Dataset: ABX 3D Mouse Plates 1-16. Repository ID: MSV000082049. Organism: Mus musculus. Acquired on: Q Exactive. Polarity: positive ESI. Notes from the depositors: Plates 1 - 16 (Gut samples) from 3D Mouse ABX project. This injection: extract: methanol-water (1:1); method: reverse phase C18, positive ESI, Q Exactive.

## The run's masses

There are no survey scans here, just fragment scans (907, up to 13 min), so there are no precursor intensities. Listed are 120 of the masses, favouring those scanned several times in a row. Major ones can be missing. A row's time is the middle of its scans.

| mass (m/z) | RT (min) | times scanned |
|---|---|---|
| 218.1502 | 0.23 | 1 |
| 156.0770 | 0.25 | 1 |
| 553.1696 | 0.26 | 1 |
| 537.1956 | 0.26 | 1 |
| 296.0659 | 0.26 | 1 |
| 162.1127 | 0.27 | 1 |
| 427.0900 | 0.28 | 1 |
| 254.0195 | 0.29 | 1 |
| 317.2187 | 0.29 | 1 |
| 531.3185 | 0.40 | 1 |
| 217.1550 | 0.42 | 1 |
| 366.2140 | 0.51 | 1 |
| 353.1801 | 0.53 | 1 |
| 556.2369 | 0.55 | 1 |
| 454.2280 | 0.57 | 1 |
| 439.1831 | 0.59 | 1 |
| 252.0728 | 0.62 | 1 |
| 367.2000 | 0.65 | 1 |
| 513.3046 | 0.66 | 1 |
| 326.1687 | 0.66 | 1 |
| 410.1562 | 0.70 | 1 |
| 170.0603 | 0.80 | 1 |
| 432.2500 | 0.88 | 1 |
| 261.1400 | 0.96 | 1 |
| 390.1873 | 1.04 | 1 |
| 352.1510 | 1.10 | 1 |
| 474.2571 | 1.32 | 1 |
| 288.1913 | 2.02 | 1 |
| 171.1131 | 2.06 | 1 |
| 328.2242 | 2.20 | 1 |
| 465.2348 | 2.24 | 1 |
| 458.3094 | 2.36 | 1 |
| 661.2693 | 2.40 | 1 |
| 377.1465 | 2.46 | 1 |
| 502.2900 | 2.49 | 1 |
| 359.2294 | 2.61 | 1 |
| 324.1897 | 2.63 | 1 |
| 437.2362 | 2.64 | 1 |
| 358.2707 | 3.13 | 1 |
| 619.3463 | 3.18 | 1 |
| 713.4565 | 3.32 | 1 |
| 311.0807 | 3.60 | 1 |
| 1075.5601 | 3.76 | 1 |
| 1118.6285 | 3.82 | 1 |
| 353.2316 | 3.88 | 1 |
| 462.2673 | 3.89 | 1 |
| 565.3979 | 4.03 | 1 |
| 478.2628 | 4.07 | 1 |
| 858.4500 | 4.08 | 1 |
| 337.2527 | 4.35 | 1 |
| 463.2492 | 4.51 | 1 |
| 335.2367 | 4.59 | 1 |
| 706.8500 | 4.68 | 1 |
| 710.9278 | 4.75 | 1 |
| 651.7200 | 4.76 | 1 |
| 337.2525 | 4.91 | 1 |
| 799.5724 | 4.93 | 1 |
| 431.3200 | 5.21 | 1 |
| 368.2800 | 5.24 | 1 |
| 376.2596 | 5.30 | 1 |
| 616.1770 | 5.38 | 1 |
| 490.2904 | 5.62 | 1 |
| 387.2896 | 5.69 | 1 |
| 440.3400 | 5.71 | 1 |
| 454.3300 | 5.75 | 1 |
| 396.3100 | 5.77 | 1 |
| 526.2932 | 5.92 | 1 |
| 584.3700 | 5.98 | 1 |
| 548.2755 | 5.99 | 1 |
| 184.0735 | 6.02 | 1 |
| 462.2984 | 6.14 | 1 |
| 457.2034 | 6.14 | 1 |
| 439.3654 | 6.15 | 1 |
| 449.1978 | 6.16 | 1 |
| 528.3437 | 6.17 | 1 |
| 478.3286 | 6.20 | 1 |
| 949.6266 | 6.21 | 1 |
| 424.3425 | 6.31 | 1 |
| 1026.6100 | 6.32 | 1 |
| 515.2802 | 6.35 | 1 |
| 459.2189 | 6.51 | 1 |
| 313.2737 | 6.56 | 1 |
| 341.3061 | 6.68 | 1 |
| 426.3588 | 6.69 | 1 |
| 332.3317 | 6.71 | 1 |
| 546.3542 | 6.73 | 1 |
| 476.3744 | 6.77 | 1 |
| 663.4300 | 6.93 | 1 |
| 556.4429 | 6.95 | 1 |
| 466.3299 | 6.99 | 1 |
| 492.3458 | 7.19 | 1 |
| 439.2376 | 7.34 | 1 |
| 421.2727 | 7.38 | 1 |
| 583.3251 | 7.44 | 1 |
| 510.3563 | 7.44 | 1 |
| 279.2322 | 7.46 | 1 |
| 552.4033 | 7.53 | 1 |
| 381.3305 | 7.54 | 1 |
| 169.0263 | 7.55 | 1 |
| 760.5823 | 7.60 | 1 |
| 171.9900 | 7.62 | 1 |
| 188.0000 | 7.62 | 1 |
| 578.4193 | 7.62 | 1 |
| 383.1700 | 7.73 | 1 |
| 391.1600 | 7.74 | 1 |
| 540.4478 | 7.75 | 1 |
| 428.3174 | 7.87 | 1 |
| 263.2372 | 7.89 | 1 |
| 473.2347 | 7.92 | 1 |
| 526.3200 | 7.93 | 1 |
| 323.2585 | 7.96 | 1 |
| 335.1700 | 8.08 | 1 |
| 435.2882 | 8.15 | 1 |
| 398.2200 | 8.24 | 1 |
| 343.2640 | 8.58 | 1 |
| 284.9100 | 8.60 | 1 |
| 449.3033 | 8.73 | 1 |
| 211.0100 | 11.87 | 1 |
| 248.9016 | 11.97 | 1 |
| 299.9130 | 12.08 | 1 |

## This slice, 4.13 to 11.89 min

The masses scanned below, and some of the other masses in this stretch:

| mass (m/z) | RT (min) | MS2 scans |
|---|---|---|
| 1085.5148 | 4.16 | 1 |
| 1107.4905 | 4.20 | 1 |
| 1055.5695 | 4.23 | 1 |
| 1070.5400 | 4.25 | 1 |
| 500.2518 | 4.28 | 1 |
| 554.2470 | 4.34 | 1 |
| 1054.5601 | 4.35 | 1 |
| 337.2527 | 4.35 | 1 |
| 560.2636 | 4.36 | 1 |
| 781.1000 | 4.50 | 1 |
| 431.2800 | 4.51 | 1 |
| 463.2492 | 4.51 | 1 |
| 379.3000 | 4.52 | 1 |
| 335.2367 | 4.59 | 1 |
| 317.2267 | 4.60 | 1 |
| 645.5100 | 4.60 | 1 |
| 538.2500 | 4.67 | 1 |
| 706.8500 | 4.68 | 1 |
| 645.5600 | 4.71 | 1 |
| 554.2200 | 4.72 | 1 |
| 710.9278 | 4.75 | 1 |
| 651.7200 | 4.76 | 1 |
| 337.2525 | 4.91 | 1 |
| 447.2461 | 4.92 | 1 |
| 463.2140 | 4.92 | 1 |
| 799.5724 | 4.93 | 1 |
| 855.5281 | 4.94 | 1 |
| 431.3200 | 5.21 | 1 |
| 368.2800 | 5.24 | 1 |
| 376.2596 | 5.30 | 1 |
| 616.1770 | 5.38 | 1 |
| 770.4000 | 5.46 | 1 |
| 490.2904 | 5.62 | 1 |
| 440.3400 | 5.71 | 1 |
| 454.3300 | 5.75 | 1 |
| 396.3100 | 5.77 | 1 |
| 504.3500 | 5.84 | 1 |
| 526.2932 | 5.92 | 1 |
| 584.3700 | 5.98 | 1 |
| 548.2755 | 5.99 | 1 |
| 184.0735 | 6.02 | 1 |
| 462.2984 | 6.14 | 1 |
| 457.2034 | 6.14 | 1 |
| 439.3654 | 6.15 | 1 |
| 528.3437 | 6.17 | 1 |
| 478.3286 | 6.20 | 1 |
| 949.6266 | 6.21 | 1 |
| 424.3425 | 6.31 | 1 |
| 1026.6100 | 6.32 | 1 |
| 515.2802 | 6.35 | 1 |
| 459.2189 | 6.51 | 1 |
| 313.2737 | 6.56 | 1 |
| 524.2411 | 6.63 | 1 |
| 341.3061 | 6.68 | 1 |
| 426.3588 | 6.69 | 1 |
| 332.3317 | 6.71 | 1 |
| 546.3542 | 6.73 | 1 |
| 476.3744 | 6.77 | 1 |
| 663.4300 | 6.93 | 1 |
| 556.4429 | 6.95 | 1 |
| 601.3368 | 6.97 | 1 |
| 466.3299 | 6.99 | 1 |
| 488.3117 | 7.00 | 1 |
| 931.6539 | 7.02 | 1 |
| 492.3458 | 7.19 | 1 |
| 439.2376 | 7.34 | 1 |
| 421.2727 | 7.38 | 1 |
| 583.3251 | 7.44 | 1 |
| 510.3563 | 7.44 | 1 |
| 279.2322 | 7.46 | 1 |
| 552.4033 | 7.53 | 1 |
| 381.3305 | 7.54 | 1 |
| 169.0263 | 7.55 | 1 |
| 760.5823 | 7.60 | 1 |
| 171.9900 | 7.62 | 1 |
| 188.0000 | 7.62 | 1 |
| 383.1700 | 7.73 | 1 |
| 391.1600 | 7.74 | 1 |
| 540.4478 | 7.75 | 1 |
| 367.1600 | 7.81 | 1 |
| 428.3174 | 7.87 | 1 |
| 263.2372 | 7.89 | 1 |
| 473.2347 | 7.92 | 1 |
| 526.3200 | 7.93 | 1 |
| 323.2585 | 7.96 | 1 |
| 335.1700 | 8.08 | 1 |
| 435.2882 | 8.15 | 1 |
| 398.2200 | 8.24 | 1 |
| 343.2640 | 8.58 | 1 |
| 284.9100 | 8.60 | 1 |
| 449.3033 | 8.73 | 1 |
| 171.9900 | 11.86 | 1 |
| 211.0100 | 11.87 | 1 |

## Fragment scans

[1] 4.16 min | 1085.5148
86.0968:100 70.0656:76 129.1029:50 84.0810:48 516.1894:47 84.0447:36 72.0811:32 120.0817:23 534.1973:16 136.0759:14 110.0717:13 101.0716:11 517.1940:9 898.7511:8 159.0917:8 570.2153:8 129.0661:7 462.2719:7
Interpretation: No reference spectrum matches. Formula: undetermined. Low-mass fragments fit 129.1029 C6H13N2O+, 86.0968 C5H12N+, 84.0810 C5H10N+, 84.0447 C4H6NO+, 70.0656 C4H8N+. Possible markers: 86.0968 (leucine or isoleucine immonium), 84.0810 (lysine or pipecolate immonium), 84.0447 (glutamate or glutamine fragment).

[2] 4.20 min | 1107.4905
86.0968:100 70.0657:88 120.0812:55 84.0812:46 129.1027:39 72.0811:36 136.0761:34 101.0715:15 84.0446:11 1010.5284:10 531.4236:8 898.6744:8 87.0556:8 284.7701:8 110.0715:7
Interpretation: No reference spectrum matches. Formula: undetermined. Low-mass fragments fit 129.1027 C6H13N2O+, 120.0812 C8H10N+, 86.0968 C5H12N+, 84.0812 C5H10N+, 70.0657 C4H8N+. Possible markers: 120.0812 (phenylalanine immonium), 86.0968 (leucine or isoleucine immonium), 84.0812 (lysine or pipecolate immonium).

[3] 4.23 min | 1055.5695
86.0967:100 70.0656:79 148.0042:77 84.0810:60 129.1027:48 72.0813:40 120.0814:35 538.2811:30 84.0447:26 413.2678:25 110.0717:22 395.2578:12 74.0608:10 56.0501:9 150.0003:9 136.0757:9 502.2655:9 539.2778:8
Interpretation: Best ion formula, uncertain: C52H90N2NaO14S2+. The selected precursor is its M+2 isotope peak.

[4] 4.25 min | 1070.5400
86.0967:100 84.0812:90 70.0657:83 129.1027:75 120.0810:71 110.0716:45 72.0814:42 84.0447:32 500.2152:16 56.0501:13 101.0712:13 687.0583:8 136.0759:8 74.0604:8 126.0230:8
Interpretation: Best ion formula, uncertain: C50H76N11O13S+. This ion alone may not settle the call.

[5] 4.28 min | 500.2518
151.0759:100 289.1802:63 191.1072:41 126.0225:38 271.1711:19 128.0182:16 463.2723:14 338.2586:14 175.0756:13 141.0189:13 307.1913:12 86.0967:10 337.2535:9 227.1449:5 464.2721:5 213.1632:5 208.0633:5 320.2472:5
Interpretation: Fragment formulas: 307.1913 C18H27O4+, 289.1802 C18H25O3+, 191.1072 C12H15O2+, 175.0756 C11H11O2+, 151.0759 C9H11O2+, 141.0189 C6H5O4+. Best ion formula, uncertain: C24H38NO10+.

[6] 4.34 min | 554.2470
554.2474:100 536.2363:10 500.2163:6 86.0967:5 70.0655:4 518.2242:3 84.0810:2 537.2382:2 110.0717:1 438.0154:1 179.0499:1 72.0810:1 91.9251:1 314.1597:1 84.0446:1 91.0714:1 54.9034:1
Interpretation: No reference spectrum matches. Candidate ion formulas, none certain: C27H37N3NaO8+, score 0.28. Neutral losses: H2O to 536.2363, 3 H2O to 500.2163. Low-mass fragments fit 110.0717 C5H8N3+, 86.0967 C5H12N+, 84.0810 C5H10N+, 72.0810 C4H10N+, 70.0655 C4H8N+. Possible markers: 86.0967 (leucine or isoleucine immonium), 84.0810 (lysine or pipecolate immonium), 70.0655 (proline immonium).

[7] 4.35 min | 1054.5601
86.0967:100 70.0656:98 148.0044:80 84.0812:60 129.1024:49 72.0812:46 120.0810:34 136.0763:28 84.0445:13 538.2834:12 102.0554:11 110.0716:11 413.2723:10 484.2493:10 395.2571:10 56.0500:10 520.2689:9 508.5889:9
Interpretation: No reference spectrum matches. Formula: undetermined. Low-mass fragments fit 129.1024 C6H13N2O+, 86.0967 C5H12N+, 84.0812 C5H10N+, 72.0812 C4H10N+, 70.0656 C4H8N+. Possible markers: 86.0967 (leucine or isoleucine immonium), 84.0812 (lysine or pipecolate immonium), 70.0656 (proline immonium).

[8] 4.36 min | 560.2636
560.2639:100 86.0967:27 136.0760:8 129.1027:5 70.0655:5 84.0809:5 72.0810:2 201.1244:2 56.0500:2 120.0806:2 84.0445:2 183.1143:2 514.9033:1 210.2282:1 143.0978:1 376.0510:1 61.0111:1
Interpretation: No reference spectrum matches. Formula: undetermined. Low-mass fragments fit 136.0760 C8H10NO+, 129.1027 C6H13N2O+, 86.0967 C5H12N+, 84.0809 C5H10N+, 70.0655 C4H8N+. Possible markers: 136.0760 (tyrosine immonium), 86.0967 (leucine or isoleucine immonium), 84.0809 (lysine or pipecolate immonium).

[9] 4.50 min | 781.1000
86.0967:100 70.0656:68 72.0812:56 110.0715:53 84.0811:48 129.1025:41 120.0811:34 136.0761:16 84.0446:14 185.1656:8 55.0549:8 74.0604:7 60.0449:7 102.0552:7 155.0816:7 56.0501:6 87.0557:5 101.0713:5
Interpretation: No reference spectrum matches. Formula: undetermined. Low-mass fragments fit 110.0715 C5H8N3+, 86.0967 C5H12N+, 84.0811 C5H10N+, 72.0812 C4H10N+, 70.0656 C4H8N+. Possible markers: 110.0715 (histidine immonium), 86.0967 (leucine or isoleucine immonium), 84.0811 (lysine or pipecolate immonium).

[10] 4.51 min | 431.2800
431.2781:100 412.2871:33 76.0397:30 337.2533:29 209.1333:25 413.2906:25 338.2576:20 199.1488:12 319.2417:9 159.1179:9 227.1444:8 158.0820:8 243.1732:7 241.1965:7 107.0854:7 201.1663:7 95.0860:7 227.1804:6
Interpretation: Best ion formula, uncertain: C26H39O5+. This ion alone may not settle the call.

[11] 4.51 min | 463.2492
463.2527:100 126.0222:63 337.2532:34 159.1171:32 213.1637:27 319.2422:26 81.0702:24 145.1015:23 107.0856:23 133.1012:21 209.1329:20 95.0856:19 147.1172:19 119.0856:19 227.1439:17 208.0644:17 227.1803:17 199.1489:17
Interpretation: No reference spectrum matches. Formula: undetermined. Low-mass fragments fit 159.1171 C12H15+, 145.1015 C11H13+, 133.1012 C10H13+, 107.0856 C8H11+, 81.0702 C6H9+.

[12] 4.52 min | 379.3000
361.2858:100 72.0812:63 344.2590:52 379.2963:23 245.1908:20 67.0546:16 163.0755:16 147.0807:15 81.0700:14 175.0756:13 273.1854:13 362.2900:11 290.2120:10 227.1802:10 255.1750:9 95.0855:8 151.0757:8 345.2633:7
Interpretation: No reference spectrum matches. Formula: undetermined. Low-mass fragments fit 95.0855 C7H11+, 81.0700 C6H9+, 72.0812 C4H10N+, 67.0546 C5H7+.

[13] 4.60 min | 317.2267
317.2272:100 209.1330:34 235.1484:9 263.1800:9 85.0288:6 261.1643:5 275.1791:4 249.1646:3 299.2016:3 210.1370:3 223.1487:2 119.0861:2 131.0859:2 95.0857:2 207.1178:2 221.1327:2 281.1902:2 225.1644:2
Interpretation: Fragments: 235.1484 C18H19+, 209.1330 C16H17+. Best ion formula, uncertain: C24H29+.

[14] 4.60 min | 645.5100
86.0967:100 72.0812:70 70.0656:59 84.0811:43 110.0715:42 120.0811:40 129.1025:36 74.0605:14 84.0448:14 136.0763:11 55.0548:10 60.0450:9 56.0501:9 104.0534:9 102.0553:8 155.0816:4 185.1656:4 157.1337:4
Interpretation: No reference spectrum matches. Formula: undetermined. Low-mass fragments fit 110.0715 C5H8N3+, 86.0967 C5H12N+, 84.0811 C5H10N+, 72.0812 C4H10N+, 70.0656 C4H8N+. Possible markers: 110.0715 (histidine immonium), 86.0967 (leucine or isoleucine immonium), 84.0811 (lysine or pipecolate immonium).

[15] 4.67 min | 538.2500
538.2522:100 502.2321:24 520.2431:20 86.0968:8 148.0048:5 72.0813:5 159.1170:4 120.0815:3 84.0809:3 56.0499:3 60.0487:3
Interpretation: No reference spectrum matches. Formula: undetermined. Low-mass fragments fit 159.1170 C12H15+, 120.0815 C8H10N+, 86.0968 C5H12N+, 84.0809 C5H10N+, 72.0813 C4H10N+. Possible markers: 86.0968 (leucine or isoleucine immonium).

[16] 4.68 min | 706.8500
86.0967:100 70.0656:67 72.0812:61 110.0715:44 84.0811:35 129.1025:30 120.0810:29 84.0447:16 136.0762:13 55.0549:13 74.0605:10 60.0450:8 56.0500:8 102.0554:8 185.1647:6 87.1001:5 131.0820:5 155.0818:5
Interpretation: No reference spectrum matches. Formula: undetermined. Low-mass fragments fit 110.0715 C5H8N3+, 86.0967 C5H12N+, 84.0811 C5H10N+, 72.0812 C4H10N+, 70.0656 C4H8N+. Possible markers: 110.0715 (histidine immonium), 86.0967 (leucine or isoleucine immonium), 84.0811 (lysine or pipecolate immonium).

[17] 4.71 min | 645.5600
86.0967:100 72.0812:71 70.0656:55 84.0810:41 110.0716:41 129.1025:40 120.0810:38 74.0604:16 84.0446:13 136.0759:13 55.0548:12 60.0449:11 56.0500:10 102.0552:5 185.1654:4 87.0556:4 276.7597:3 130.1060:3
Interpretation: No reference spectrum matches. Formula: undetermined. Low-mass fragments fit 110.0716 C5H8N3+, 86.0967 C5H12N+, 84.0810 C5H10N+, 72.0812 C4H10N+, 70.0656 C4H8N+. Possible markers: 110.0716 (histidine immonium), 86.0967 (leucine or isoleucine immonium), 84.0810 (lysine or pipecolate immonium).

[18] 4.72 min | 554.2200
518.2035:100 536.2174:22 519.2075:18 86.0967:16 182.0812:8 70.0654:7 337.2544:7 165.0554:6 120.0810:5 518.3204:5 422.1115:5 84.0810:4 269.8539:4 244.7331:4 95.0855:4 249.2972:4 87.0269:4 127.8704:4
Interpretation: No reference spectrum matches. Formula: undetermined. Low-mass fragments fit 120.0810 C8H10N+, 86.0967 C5H12N+, 70.0654 C4H8N+. Possible markers: 86.0967 (leucine or isoleucine immonium).

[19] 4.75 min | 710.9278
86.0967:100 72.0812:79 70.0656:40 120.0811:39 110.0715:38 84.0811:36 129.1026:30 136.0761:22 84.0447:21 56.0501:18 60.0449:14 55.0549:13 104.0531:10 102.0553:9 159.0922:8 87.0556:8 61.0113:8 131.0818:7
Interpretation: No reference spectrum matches. Formula: undetermined. Low-mass fragments fit 120.0811 C8H10N+, 110.0715 C5H8N3+, 86.0967 C5H12N+, 72.0812 C4H10N+, 70.0656 C4H8N+. Possible markers: 120.0811 (phenylalanine immonium), 110.0715 (histidine immonium), 86.0967 (leucine or isoleucine immonium).

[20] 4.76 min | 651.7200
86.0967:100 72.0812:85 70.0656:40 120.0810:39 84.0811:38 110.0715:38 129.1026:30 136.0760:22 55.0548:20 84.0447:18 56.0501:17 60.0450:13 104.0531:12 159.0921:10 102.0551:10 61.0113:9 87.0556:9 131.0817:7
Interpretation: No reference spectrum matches. Formula: undetermined. Low-mass fragments fit 120.0810 C8H10N+, 86.0967 C5H12N+, 84.0811 C5H10N+, 72.0812 C4H10N+, 70.0656 C4H8N+. Possible markers: 120.0810 (phenylalanine immonium), 86.0967 (leucine or isoleucine immonium), 84.0811 (lysine or pipecolate immonium).

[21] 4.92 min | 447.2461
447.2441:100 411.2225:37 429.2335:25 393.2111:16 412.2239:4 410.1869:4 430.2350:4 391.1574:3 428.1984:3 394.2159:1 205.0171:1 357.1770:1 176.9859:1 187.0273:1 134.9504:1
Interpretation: Best ion formula, uncertain: C28H32FN2O2+. This scan alone may not settle the call.

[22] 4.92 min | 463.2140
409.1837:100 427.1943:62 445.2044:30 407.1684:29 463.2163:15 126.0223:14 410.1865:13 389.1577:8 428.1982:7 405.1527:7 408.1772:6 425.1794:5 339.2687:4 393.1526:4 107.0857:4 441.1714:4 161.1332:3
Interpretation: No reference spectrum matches. Formula: undetermined. Neutral losses: H2O to 445.2044, 2 H2O to 427.1943, 3 H2O to 409.1837.

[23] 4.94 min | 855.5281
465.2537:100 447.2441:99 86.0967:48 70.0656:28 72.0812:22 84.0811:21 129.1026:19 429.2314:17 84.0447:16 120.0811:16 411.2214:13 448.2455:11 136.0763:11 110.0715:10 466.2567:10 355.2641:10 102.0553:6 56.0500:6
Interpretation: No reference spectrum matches. Formula: undetermined. Low-mass fragments fit 129.1026 C6H13N2O+, 86.0967 C5H12N+, 84.0811 C5H10N+, 72.0812 C4H10N+, 70.0656 C4H8N+. Possible markers: 86.0967 (leucine or isoleucine immonium), 84.0811 (lysine or pipecolate immonium), 70.0656 (proline immonium).

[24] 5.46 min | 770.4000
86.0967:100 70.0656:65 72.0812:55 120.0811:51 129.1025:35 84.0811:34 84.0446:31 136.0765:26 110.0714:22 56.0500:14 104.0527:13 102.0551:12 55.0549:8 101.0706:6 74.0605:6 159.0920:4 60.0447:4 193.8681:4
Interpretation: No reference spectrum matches. Formula: undetermined. Low-mass fragments fit 129.1025 C6H13N2O+, 120.0811 C8H10N+, 86.0967 C5H12N+, 72.0812 C4H10N+, 70.0656 C4H8N+. Possible markers: 120.0811 (phenylalanine immonium), 86.0967 (leucine or isoleucine immonium), 70.0656 (proline immonium).

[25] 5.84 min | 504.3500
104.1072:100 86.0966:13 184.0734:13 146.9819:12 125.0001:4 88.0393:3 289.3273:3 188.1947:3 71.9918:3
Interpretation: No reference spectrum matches. Formula: undetermined. Low-mass fragments fit 104.1072 C5H14NO+, 86.0966 C5H12N+. Possible markers: 104.1072 (choline).

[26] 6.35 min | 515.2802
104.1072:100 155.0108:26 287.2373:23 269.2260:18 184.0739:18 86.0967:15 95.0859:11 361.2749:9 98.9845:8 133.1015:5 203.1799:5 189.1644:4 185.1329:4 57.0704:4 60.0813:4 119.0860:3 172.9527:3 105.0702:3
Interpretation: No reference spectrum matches. Formula: undetermined. Low-mass fragments fit 104.1072 C5H14NO+, 95.0859 C7H11+, 86.0967 C5H12N+. Possible markers: 104.1072 (choline).

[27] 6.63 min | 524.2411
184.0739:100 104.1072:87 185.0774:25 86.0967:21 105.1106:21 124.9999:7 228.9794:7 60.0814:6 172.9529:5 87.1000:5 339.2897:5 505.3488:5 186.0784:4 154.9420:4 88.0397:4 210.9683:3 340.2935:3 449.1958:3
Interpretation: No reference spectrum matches. Formula: undetermined. Low-mass fragments fit 104.1072 C5H14NO+, 86.0967 C5H12N+, 60.0814 C3H10N+. Possible markers: 104.1072 (choline).

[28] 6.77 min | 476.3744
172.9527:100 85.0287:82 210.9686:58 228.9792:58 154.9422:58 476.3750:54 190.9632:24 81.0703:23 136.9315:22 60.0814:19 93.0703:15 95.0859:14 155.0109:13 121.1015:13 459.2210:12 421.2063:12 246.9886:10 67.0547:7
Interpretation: Best ion formula, uncertain: C29H50NO4+. Some main peaks are unassigned, so the spectrum may be mixed.

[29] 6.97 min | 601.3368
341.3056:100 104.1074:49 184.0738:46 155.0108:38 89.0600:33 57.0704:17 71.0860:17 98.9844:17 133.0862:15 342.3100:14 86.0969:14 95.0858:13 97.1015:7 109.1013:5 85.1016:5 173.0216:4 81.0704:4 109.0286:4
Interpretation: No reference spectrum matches. Formula: undetermined. Low-mass fragments fit 133.0862 C6H13O3+, 104.1074 C5H14NO+, 89.0600 C4H9O2+, 71.0860 C5H11+, 57.0704 C4H9+. Possible markers: 133.0862 (polyethylene glycol unit), 104.1074 (choline), 89.0600 (polyethylene glycol unit).

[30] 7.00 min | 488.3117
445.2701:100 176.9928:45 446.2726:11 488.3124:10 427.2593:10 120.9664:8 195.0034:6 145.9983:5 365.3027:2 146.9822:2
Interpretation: Assigned ions: 445.2701 C21H43NaO6P+, 427.2593 C21H41NaO5P+, 176.9928 C3H7NaO5P+. Likely the lipid LPE O-18:1 (C23H48NO6P, [M+Na]+).

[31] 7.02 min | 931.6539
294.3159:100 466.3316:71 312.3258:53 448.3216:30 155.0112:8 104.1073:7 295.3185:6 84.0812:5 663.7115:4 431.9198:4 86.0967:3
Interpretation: Appears at about the same time as scan 30, and together they fit one molecule, C23H48NO6P, as [M+Na]+ there and [2M+H]+ here. That would make the ion C46H97N2O12P2+.

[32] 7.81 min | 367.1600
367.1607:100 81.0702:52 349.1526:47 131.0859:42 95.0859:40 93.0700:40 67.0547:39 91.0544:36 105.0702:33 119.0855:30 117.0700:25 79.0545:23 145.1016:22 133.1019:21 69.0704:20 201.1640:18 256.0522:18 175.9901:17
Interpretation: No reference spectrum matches. Formula: undetermined. Low-mass fragments fit 131.0859 C10H11+, 95.0859 C7H11+, 93.0700 C7H9+, 81.0702 C6H9+, 67.0547 C5H7+.

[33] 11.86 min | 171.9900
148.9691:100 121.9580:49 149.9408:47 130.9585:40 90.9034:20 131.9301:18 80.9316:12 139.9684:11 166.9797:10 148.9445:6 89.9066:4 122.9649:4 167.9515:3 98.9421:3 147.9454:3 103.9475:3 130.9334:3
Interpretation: Likely inorganic or metal-containing ion.

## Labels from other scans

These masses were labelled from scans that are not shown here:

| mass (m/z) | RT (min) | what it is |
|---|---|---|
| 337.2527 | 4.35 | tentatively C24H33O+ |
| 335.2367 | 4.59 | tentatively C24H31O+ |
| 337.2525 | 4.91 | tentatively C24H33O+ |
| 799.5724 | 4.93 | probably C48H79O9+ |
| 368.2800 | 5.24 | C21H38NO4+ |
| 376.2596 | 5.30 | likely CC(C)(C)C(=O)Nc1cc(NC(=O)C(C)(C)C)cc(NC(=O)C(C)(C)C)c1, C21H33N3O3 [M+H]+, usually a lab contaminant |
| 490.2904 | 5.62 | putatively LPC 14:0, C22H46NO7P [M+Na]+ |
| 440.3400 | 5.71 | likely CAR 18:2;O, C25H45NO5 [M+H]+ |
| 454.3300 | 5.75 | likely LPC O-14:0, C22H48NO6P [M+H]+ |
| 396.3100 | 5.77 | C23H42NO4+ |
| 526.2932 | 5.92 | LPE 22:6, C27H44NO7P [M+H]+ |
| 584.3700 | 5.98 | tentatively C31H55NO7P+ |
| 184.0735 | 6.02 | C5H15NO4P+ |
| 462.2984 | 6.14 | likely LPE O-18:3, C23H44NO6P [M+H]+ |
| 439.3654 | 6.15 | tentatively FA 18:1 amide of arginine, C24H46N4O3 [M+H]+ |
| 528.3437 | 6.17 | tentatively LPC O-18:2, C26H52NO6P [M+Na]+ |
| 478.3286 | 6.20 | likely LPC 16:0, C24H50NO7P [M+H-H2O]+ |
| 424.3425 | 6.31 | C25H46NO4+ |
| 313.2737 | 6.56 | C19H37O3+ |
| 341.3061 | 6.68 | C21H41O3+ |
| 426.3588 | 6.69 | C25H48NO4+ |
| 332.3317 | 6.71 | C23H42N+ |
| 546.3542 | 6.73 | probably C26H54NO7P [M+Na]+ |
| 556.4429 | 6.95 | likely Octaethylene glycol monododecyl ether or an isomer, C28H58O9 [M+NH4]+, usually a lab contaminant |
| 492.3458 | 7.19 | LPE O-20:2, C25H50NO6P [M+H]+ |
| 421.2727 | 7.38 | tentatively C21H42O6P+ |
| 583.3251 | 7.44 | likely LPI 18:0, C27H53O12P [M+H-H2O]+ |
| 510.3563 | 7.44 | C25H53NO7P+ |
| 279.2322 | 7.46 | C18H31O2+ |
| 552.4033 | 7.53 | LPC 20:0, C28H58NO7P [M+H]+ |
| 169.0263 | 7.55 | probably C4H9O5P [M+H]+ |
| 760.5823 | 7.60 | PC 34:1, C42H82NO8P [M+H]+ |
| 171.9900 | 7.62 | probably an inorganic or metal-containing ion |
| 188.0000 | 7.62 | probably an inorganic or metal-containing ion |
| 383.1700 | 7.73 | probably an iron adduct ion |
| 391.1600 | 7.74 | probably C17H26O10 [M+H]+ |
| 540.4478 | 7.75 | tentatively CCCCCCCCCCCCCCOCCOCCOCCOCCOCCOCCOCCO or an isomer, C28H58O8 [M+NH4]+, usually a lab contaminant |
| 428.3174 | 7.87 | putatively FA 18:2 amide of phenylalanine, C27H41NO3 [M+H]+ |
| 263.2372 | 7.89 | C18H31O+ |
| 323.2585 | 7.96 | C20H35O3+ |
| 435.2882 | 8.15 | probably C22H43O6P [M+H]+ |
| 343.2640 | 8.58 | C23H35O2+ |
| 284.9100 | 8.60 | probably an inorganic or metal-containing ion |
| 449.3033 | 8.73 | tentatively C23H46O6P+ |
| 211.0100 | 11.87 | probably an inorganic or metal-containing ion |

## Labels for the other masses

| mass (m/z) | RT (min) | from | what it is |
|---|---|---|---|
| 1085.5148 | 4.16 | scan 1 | not assigned |
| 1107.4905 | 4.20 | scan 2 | not assigned |
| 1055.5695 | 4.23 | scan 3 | perhaps an isotope peak of C52H90N2NaO14S2+ |
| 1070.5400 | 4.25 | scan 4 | tentatively C50H76N11O13S+ |
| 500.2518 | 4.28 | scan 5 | tentatively C24H38NO10+ |
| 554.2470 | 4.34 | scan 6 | not assigned |
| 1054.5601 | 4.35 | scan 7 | not assigned |
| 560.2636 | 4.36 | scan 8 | not assigned |
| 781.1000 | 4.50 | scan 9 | not assigned |
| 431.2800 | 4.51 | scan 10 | tentatively C26H39O5+ |
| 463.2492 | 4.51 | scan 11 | not assigned |
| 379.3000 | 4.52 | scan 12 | not assigned |
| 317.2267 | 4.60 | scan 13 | tentatively C24H29+ |
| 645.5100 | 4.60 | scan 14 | not assigned |
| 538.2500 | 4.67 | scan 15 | not assigned |
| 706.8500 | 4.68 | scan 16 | not assigned |
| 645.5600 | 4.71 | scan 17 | not assigned |
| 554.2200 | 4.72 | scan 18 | not assigned |
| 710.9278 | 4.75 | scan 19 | not assigned |
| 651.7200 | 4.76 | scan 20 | not assigned |
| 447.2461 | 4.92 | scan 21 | tentatively C28H32FN2O2+ |
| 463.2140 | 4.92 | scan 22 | not assigned |
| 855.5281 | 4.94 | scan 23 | not assigned |
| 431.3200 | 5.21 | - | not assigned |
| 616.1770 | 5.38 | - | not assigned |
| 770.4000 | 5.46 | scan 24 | not assigned |
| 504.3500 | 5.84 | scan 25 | not assigned |
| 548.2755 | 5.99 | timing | probably [M+Na]+ of the molecule that gives 526.2932 (LPE 22:6) |
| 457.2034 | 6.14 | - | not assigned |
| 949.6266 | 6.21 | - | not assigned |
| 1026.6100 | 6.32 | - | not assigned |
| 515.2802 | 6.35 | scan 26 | not assigned |
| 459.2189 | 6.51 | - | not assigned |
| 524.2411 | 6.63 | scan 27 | not assigned |
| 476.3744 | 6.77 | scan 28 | tentatively C29H50NO4+ (the spectrum may be mixed) |
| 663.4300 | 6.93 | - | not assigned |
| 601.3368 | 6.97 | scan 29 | not assigned |
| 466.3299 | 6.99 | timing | probably [M+H]+ of the molecule that gives 488.3117 (likely LPE O-18:1) |
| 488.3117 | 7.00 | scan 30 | likely LPE O-18:1, C23H48NO6P [M+Na]+ |
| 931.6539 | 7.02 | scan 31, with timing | probably [2M+H]+ of the molecule that gives 488.3117 (likely LPE O-18:1) |
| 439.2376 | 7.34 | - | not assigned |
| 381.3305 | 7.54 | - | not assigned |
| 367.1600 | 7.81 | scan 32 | not assigned |
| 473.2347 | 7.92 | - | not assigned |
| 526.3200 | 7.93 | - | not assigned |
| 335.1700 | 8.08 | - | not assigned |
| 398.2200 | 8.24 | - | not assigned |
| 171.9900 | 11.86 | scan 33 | probably an inorganic or metal-containing ion |

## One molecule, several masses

- At 5.92 min, 2 masses probably come from one molecule, LPE 22:6 (C27H44NO7P): 526.2932 [M+H]+ and 548.2755 [M+Na]+.
- At 7.00 min, 3 masses probably come from one molecule, likely LPE O-18:1 (C23H48NO6P): 488.3117 [M+Na]+, 466.3299 [M+H]+ and 931.6539 [2M+H]+.